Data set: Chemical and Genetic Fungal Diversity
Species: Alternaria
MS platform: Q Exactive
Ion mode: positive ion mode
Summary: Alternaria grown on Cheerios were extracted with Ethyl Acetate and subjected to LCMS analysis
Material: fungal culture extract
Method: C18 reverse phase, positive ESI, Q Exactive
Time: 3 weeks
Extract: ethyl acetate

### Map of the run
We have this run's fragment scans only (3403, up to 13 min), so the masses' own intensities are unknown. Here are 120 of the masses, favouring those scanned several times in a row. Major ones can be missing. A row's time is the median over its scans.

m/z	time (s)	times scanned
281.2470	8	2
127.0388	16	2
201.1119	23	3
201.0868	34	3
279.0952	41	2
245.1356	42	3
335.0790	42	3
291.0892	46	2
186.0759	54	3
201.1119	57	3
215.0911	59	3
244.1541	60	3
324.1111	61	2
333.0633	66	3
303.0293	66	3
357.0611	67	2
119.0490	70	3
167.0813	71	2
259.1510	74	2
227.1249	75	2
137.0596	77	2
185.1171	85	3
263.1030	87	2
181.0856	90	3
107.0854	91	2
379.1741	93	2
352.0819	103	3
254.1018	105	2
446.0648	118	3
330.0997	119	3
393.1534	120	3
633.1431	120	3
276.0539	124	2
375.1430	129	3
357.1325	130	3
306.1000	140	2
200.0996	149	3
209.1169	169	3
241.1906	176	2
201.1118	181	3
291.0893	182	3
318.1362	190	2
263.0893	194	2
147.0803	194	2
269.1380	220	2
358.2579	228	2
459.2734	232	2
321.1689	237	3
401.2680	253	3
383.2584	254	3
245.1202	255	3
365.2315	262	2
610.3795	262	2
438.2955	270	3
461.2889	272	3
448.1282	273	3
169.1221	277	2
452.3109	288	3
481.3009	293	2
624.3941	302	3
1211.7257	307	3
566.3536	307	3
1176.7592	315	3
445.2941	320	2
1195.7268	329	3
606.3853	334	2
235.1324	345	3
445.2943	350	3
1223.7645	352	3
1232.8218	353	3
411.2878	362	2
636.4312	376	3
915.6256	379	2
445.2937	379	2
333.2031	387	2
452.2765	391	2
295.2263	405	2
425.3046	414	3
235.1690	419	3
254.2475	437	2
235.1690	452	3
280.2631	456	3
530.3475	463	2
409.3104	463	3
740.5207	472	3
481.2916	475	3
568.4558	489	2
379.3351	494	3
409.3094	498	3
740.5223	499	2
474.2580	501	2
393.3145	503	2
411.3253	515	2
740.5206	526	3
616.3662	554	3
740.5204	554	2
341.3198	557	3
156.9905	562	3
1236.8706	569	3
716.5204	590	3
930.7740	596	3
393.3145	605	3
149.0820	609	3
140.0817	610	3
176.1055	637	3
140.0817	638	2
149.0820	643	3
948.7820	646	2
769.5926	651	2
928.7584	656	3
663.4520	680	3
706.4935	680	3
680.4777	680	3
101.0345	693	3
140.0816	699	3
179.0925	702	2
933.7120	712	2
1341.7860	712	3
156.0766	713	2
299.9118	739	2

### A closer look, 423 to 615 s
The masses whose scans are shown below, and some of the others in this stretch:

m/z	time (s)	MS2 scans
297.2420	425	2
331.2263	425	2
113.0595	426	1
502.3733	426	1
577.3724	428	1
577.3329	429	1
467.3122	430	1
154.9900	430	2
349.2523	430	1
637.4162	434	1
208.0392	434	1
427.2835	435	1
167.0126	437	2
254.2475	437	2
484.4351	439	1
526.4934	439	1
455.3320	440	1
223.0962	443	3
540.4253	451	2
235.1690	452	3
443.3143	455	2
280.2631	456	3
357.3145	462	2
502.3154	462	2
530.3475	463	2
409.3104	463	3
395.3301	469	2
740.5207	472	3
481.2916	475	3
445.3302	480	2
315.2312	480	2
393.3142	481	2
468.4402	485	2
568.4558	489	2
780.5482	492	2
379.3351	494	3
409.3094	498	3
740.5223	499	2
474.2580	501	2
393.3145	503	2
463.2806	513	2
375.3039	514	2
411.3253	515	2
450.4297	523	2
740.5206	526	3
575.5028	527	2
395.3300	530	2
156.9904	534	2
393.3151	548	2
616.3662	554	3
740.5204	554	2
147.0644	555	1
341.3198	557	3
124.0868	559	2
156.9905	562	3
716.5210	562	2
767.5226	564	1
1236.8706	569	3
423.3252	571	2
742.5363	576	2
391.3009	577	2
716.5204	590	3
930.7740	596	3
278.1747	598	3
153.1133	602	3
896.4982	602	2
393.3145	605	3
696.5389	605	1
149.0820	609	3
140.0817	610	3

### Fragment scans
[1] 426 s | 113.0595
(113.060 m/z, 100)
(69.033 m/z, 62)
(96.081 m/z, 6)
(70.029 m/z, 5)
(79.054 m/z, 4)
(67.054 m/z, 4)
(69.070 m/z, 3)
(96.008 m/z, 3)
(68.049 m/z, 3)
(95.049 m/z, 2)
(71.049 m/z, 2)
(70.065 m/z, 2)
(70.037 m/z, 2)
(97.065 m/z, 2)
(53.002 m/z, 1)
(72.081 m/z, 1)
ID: Tentatively (Hydroxyethyl)methacrylate, C=C(C)C(=O)OCCO (C6H10O3, [M+H-H2O]+).
Peak assignments:
67.054: C5H7+
69.033: C4H5O+
69.070: C5H9+
113.060: C6H9O2+ precursor
Structure candidates for C6H10O3 [M+H-H2O]+, most likely first:
(Hydroxyethyl)methacrylate, C=C(C)C(=O)OCCO, p=0.67
other, p=0.33

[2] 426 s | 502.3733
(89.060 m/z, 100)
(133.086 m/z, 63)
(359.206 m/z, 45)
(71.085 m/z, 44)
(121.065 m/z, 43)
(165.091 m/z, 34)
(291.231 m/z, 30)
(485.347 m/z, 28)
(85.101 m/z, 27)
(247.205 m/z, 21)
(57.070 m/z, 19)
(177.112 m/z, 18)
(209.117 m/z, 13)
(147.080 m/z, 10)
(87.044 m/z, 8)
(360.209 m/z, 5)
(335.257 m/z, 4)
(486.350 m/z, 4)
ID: Ion C27H52NO7+, likely [M+NH4]+ of C27H48O7; structure open. Class: Benzene and substituted derivatives.
Peak assignments:
57.070: C4H9+
71.085: C5H11+
85.101: C6H13+
87.044: C4H7O2+
121.065: C8H9O+
147.080: C10H11O+
165.091: C10H13O2+
209.117: C12H17O3+
247.205: C17H27O+
359.206: C18H31O7+
485.347: C27H49O7+
Structure candidates for C27H48O7 [M+NH4]+, most likely first:
CCCCCCC(C)(C)c1ccc(OCCOCCOCCOCCOCCOCCO)cc1, p=0.21
CCCCCCCCCc1ccc(OCCOCCOCCOCCOCCOCCO)cc1, p=0.14
other, p=0.65

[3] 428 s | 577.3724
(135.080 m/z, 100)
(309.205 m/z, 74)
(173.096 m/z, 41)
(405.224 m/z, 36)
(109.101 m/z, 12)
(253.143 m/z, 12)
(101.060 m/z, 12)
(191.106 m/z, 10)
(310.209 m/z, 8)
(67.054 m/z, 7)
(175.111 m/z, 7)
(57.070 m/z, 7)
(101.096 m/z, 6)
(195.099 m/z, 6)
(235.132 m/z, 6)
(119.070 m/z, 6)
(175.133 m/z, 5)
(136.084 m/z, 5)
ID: Ion C33H53O8+, likely [M+H]+ of C33H52O8; structure open.
Peak assignments:
57.070: C4H9+
67.054: C5H7+
101.060: C5H9O2+
101.096: C6H13O+
109.101: C8H13+
119.070: C5H11O3+
135.080: C9H11O+
173.096: C12H13O+
175.111: C12H15O+
175.133: C9H19O3+
191.106: C12H15O2+
235.132: C14H19O3+
253.143: C14H21O4+
309.205: C18H29O4+
Structure candidates for C33H52O8 [M+H]+, most likely first:
CCCCOCCOCC(O)COc1ccc(C(C)(C)c2ccc(OCC(O)COCCOCCCC)cc2)cc1 (in silico), p=0.17
other, p=0.83

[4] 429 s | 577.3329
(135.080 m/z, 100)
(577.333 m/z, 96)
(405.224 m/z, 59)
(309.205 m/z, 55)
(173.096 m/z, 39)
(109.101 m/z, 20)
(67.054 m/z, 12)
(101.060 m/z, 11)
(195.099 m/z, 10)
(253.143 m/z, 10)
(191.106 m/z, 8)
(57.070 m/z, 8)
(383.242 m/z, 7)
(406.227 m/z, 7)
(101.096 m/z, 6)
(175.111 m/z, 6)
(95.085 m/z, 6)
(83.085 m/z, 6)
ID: Ion C30H50NaO9+, likely [M+Na]+ of C30H50O9; structure open.
Peak assignments:
57.070: C4H9+
67.054: C5H7+
83.085: C6H11+
95.085: C7H11+
101.060: C5H9O2+
101.096: C6H13O+
109.101: C8H13+
135.080: C9H11O+
173.096: C12H13O+
175.111: C12H15O+
191.106: C12H15O2+
195.099: C9H16NaO3+
253.143: C14H21O4+
309.205: C18H29O4+
383.242: C21H35O6+
405.224: C21H34NaO6+
577.333: C30H50NaO9+ precursor

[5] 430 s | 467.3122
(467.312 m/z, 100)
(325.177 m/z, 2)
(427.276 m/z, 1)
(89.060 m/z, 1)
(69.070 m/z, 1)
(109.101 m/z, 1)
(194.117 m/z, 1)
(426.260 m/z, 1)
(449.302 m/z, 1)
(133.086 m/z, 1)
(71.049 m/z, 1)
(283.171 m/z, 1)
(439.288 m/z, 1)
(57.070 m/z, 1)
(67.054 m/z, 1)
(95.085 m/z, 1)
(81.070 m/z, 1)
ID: Best ion formula, uncertain: C28H44NaO4+.
Peak assignments:
57.070: C4H9+
67.054: C5H7+
69.070: C5H9+
71.049: C4H7O+
81.070: C6H9+
95.085: C7H11+
109.101: C8H13+
325.177: C19H26NaO3+
449.302: C28H42NaO3+
467.312: C28H44NaO4+ precursor

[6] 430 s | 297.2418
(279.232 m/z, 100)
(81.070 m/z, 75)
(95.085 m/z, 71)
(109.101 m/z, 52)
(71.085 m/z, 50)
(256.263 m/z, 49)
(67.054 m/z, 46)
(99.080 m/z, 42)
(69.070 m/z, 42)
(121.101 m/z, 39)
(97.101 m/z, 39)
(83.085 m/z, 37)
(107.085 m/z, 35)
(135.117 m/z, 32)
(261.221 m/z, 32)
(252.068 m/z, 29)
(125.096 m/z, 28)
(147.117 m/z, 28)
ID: A weak lead: FA 18:1;O2, C18H34O4, [M+H-H2O]+.
Peak assignments:
67.054: C5H7+
69.070: C5H9+
71.085: C5H11+
81.070: C6H9+
83.085: C6H11+
95.085: C7H11+
97.101: C7H13+
99.080: C6H11O+
107.085: C8H11+
109.101: C8H13+
121.101: C9H13+
125.096: C8H13O+
135.117: C10H15+
147.117: C11H15+
261.221: C18H29O+
279.232: C18H31O2+

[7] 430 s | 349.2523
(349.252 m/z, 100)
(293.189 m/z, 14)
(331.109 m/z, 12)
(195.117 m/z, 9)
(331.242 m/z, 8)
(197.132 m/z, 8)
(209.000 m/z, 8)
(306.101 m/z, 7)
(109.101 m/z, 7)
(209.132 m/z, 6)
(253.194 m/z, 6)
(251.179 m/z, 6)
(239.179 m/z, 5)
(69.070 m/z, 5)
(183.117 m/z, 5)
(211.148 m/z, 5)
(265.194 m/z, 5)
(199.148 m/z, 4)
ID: Best ion formula, uncertain: C25H33O+.
Peak assignments:
69.070: C5H9+
109.101: C8H13+
183.117: C14H15+
195.117: C15H15+
197.132: C15H17+
199.148: C15H19+
209.132: C16H17+
211.148: C16H19+
239.179: C18H23+
251.179: C19H23+
253.194: C19H25+
265.194: C20H25+
293.189: C21H25O+
331.242: C25H31+
349.252: C25H33O+ precursor

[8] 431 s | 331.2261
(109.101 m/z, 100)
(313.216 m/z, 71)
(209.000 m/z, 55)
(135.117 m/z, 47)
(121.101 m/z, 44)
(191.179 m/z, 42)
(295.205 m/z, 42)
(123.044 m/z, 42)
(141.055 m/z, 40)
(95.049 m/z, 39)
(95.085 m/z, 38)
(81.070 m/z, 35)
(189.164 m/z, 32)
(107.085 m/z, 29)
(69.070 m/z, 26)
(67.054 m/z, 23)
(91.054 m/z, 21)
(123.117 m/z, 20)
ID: Ion C21H31O3+, likely [M+H]+ of C21H30O3; structure open. Class: Prenol lipids.
Peak assignments:
67.054: C5H7+
69.070: C5H9+
81.070: C6H9+
91.054: C7H7+
95.049: C6H7O+
95.085: C7H11+
107.085: C8H11+
109.101: C8H13+
121.101: C9H13+
123.044: C7H7O2+
123.117: C9H15+
135.117: C10H15+
141.055: C7H9O3+
189.164: C14H21+
191.179: C14H23+
295.205: C21H27O+
313.216: C21H29O2+

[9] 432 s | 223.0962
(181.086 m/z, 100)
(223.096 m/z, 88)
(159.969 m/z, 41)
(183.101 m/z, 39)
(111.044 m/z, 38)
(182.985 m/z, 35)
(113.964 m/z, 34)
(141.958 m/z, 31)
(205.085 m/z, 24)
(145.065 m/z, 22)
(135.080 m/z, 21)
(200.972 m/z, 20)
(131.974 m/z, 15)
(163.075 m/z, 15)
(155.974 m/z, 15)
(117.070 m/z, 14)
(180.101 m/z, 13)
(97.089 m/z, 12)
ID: Ion C12H15O4+, likely [M+H]+ of C12H14O4; structure open.
Peak assignments:
111.044: C6H7O2+
117.070: C9H9+
135.080: C9H11O+
145.065: C10H9O+
163.075: C10H11O2+
181.086: C10H13O3+
205.085: C12H13O3+
223.096: C12H15O4+ precursor

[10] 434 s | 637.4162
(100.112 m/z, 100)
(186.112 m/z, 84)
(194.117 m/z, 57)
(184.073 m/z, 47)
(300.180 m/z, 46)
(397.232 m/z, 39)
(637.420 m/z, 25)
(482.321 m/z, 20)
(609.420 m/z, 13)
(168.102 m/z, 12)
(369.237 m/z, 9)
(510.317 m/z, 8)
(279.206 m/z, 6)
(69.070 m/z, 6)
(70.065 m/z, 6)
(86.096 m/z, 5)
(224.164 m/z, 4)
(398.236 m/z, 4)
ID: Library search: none. Tentative formulas, best first: C33H57N4O8+, score 0.53. The first would be C33H56N4O8 as [M+H]+. Assuming C33H57N4O8+: assigned product ions: 609.420 C32H57N4O7+, 510.317 C26H44N3O7+, 482.321 C25H44N3O6+, 397.232 C20H33N2O6+, 369.237 C19H33N2O5+, 300.180 C15H26NO5+, 279.206 C16H27N2O2+, 224.164 C13H22NO2+, 194.117 C11H16NO2+, 186.112 C9H16NO3+, 168.102 C9H14NO2+, 100.112 C6H14N+, 86.096 C5H12N+, 70.065 C4H8N+, 69.070 C5H9+. Neutral losses: CO to 609.420.

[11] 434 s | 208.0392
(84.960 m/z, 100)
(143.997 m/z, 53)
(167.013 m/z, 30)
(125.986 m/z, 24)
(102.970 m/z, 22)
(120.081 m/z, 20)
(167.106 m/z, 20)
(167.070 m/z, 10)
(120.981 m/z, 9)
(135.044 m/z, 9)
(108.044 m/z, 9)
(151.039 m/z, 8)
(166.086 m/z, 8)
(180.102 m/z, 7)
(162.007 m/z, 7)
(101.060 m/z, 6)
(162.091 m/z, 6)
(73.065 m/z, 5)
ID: Reads as calcium adduct ion (CaC7H10N3O2+). This scan alone may not settle the call.

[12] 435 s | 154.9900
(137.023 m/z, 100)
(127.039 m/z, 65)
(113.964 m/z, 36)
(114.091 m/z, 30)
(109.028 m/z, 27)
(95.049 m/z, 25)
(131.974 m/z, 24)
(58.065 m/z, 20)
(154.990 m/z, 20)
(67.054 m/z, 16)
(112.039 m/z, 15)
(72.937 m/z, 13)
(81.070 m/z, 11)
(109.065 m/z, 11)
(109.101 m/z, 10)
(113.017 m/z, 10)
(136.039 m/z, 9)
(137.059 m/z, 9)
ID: Reads as iron adduct ion (FeC4H7N2O+). This scan alone may not settle the call.

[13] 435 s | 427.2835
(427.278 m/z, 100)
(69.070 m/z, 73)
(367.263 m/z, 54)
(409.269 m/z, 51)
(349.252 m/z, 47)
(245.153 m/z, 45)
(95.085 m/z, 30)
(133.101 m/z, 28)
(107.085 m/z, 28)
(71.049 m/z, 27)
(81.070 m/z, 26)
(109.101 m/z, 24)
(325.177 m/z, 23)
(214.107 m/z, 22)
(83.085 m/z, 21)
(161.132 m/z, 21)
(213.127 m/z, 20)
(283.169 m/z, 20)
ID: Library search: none. No formula scored well. Neutral losses: C2H4O2 to 367.263. Fragments with one fitting formula: 161.132 C12H17+, 133.101 C10H13+, 109.101 C8H13+, 107.085 C8H11+, 95.085 C7H11+, 83.085 C6H11+, 81.070 C6H9+, 71.049 C4H7O+, 69.070 C5H9+.

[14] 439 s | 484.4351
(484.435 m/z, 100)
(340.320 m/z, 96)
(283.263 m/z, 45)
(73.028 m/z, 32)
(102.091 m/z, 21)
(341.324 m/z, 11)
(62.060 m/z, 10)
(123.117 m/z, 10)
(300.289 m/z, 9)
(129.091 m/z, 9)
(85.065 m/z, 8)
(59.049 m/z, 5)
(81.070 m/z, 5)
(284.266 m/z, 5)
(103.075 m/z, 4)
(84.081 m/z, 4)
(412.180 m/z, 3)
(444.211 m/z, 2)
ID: Best ion formula, uncertain: C29H58NO4+.
Peak assignments:
59.049: C3H7O+
62.060: C2H8NO+
73.028: C3H5O2+
81.070: C6H9+
84.081: C5H10N+
85.065: C5H9O+
102.091: C5H12NO+
103.075: C5H11O2+
123.117: C9H15+
129.091: C7H13O2+
283.263: C18H35O2+
300.289: C18H38NO2+
340.320: C21H42NO2+
484.435: C29H58NO4+ precursor

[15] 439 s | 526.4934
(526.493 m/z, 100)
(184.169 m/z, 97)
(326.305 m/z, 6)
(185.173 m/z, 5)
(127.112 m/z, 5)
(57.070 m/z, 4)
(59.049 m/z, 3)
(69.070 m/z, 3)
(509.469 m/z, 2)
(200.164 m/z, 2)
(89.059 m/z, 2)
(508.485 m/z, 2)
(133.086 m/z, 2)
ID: Best ion formula, uncertain: C31H64N3O3+.
Peak assignments:
57.070: C4H9+
127.112: C8H15O+
184.169: C11H22NO+
326.305: C20H40NO2+
526.493: C31H64N3O3+ precursor
Structure candidates for C31H63N3O3 [M+H]+, most likely first:
CCCCCCCC(=O)NCCCNCCCCNC(=O)CCCCCCCCCCCCCCCO (in silico), p=0.06
CCCCCCCCCCCCCC(O)CC(=O)NCCCCNCCCNC(=O)CCCCCCC (in silico), p=0.04
other, p=0.90

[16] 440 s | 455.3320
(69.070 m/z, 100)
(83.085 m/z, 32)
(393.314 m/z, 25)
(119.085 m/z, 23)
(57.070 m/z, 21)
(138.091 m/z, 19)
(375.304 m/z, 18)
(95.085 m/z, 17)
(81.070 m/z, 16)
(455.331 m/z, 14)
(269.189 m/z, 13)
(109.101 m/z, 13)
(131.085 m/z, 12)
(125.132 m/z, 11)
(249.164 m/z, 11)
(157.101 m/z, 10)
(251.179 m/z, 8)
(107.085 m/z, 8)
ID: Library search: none. No formula scored well. Fragments with one fitting formula: 157.101 C12H13+, 138.091 C8H12NO+, 131.085 C10H11+, 125.132 C9H17+, 119.085 C9H11+, 109.101 C8H13+, 107.085 C8H11+, 95.085 C7H11+, 83.085 C6H11+, 81.070 C6H9+, 69.070 C5H9+, 57.070 C4H9+.

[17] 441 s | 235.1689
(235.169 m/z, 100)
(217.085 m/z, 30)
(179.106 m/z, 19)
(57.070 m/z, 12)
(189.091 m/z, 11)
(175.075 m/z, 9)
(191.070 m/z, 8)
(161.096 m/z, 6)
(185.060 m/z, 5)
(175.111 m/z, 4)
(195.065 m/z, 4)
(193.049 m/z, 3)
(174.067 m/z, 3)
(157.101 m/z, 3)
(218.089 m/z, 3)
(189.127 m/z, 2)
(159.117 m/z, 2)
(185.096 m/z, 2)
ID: Ion C15H23O2+, likely [M+H]+ of C15H22O2; structure open.

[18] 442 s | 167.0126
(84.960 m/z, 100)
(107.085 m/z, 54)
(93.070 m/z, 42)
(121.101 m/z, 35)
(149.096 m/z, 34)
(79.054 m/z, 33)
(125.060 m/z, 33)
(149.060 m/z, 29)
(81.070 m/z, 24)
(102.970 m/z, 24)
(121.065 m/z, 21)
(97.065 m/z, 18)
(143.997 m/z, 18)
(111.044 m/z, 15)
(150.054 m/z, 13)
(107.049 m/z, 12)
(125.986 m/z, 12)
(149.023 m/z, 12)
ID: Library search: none. No formula scored well.

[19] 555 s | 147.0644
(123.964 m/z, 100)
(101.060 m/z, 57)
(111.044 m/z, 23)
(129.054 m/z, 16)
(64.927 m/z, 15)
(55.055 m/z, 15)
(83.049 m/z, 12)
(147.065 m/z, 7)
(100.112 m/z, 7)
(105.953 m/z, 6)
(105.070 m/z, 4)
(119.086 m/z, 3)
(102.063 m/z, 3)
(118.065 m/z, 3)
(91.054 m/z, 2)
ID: The ion is C6H11O4+. Possibly formed in the source.
Peak assignments:
55.055: C4H7+
83.049: C5H7O+
101.060: C5H9O2+
111.044: C6H7O2+
129.054: C6H9O3+
147.065: C6H11O4+ precursor

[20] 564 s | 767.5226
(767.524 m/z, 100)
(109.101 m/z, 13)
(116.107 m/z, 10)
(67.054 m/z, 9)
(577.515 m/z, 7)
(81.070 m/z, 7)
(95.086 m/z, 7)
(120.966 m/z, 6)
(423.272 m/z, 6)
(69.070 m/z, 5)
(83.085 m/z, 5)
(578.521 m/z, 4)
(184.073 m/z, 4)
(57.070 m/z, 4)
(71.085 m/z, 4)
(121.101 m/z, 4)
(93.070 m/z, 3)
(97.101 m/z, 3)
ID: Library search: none. No formula scored well. Fragments with one fitting formula: 121.101 C9H13+, 116.107 C6H14NO+, 109.101 C8H13+, 97.101 C7H13+, 95.086 C7H11+, 93.070 C7H9+, 83.085 C6H11+, 81.070 C6H9+, 71.085 C5H11+, 69.070 C5H9+, 67.054 C5H7+, 57.070 C4H9+.

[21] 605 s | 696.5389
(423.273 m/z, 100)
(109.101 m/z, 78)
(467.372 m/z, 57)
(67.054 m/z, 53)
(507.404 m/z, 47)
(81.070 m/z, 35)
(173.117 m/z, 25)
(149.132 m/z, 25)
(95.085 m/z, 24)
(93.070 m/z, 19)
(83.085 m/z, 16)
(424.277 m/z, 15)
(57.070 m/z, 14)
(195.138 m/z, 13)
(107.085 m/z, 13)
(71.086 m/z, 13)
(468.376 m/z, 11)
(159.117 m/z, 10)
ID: Best ion formula, uncertain: C40H74NO8+.
Peak assignments:
57.070: C4H9+
67.054: C5H7+
71.086: C5H11+
81.070: C6H9+
83.085: C6H11+
93.070: C7H9+
95.085: C7H11+
107.085: C8H11+
109.101: C8H13+
149.132: C11H17+
159.117: C12H15+
173.117: C9H17O3+
195.138: C12H19O2+
423.273: C24H39O6+
467.372: C28H51O5+
507.404: C31H55O5+

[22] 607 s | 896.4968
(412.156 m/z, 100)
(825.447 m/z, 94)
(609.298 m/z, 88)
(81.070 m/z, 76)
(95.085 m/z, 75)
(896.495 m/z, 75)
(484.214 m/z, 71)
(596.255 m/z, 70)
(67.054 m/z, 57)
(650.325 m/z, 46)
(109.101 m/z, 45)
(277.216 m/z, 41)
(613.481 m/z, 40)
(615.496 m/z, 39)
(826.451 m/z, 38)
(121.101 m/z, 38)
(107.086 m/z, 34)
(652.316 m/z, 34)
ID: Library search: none. No formula scored well. Fragments with one fitting formula: 121.101 C9H13+, 109.101 C8H13+, 107.086 C8H11+, 95.085 C7H11+, 81.070 C6H9+, 67.054 C5H7+.

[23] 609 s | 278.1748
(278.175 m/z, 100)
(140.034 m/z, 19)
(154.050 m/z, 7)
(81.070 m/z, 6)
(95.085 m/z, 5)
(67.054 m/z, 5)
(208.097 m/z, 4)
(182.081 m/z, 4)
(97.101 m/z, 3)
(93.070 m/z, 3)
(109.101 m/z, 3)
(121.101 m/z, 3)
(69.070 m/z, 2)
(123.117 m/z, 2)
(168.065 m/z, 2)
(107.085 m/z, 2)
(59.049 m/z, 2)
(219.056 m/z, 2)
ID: Ion C16H24NO3+, likely [M+H]+ of C16H23NO3; structure open.
Peak assignments:
59.049: C3H7O+
67.054: C5H7+
69.070: C5H9+
81.070: C6H9+
93.070: C7H9+
95.085: C7H11+
97.101: C7H13+
107.085: C8H11+
109.101: C8H13+
121.101: C9H13+
123.117: C9H15+
140.034: C6H6NO3+
154.050: C7H8NO3+
168.065: C8H10NO3+
182.081: C9H12NO3+
208.097: C11H14NO3+
278.175: C16H24NO3+ precursor
Structure candidates for C16H23NO3 [M+H]+, most likely first:
Cordypyridone B, C=CC1(C)CC(C)CC(C)C1c1c(O)ccn(O)c1=O, p=0.33
CC1CC(C)C2c3c(ccn(O)c3=O)OC(C)C2(C)C1, p=0.16
C=CCC1CC(C)CC(C)C1c1c(O)ccn(O)c1=O, p=0.12
Hypocrellutin A, CC1CC(C)C2c3c(ccn(O)c3=O)OC(C)(C1)C2C, p=0.10
other, p=0.29

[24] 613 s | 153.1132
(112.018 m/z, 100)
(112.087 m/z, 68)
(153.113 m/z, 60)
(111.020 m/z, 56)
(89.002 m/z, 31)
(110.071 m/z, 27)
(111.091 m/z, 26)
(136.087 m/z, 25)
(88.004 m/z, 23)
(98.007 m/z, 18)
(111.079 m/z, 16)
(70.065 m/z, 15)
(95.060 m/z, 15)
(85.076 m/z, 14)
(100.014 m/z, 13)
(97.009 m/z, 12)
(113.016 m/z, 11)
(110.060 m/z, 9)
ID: The ion is C7H13N4+.

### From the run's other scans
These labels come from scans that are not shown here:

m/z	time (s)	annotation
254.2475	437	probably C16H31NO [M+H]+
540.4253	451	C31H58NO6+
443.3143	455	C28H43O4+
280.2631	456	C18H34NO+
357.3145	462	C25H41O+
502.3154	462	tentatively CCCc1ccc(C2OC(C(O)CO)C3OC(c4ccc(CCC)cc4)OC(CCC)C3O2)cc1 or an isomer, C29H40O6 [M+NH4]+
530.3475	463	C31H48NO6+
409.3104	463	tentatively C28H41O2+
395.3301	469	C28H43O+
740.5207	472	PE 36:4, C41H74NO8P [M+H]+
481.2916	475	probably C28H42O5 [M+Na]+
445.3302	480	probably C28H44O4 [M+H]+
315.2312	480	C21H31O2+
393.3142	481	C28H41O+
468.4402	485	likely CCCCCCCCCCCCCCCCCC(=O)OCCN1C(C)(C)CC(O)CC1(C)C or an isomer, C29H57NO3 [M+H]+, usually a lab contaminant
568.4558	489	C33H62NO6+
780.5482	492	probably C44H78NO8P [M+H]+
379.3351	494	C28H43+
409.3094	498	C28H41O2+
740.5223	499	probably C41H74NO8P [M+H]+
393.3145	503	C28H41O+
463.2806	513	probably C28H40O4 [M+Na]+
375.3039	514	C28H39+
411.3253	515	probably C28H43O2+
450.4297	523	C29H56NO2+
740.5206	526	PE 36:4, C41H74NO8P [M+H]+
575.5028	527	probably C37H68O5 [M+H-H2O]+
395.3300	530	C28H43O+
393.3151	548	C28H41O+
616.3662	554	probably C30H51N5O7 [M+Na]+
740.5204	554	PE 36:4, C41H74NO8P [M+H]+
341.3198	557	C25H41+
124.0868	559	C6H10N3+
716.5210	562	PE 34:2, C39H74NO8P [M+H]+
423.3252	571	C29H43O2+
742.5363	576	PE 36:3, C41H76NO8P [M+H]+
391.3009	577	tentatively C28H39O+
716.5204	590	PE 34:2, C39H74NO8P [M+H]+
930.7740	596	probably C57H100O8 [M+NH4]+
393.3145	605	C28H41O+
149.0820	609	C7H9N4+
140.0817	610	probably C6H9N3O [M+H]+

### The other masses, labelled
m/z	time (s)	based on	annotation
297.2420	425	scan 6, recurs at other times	tentatively FA 18:1;O2, C18H34O4 [M+H-H2O]+ (perhaps background, or a peak's tail)
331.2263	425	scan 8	probably C21H30O3 [M+H]+
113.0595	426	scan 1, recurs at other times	tentatively (Hydroxyethyl)methacrylate, C6H10O3 [M+H-H2O]+, usually a lab contaminant (perhaps background, or a peak's tail)
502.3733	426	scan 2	probably C27H48O7 [M+NH4]+
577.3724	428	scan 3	probably C33H52O8 [M+H]+
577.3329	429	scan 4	probably C30H50O9 [M+Na]+
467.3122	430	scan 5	tentatively C28H44NaO4+
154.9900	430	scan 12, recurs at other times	probably an iron adduct ion (perhaps background, or a peak's tail)
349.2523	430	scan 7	tentatively C25H33O+
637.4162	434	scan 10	unassigned
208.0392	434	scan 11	probably a calcium adduct ion
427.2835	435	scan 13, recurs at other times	unassigned (perhaps background, or a peak's tail)
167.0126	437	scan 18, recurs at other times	unassigned (perhaps background, or a peak's tail)
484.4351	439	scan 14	tentatively C29H58NO4+
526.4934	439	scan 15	tentatively C31H64N3O3+
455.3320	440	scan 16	unassigned
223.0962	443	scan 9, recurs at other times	probably C12H14O4 [M+H]+ (perhaps background, or a peak's tail)
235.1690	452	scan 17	probably C15H22O2 [M+H]+
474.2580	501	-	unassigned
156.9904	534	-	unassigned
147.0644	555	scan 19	C6H11O4+
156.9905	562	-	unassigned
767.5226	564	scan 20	unassigned
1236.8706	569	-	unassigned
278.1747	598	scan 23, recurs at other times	probably C16H23NO3 [M+H]+ (perhaps background, or a peak's tail)
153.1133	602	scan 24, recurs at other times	probably C7H13N4+ (perhaps background, or a peak's tail)
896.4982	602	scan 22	unassigned
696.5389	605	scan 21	tentatively C40H74NO8+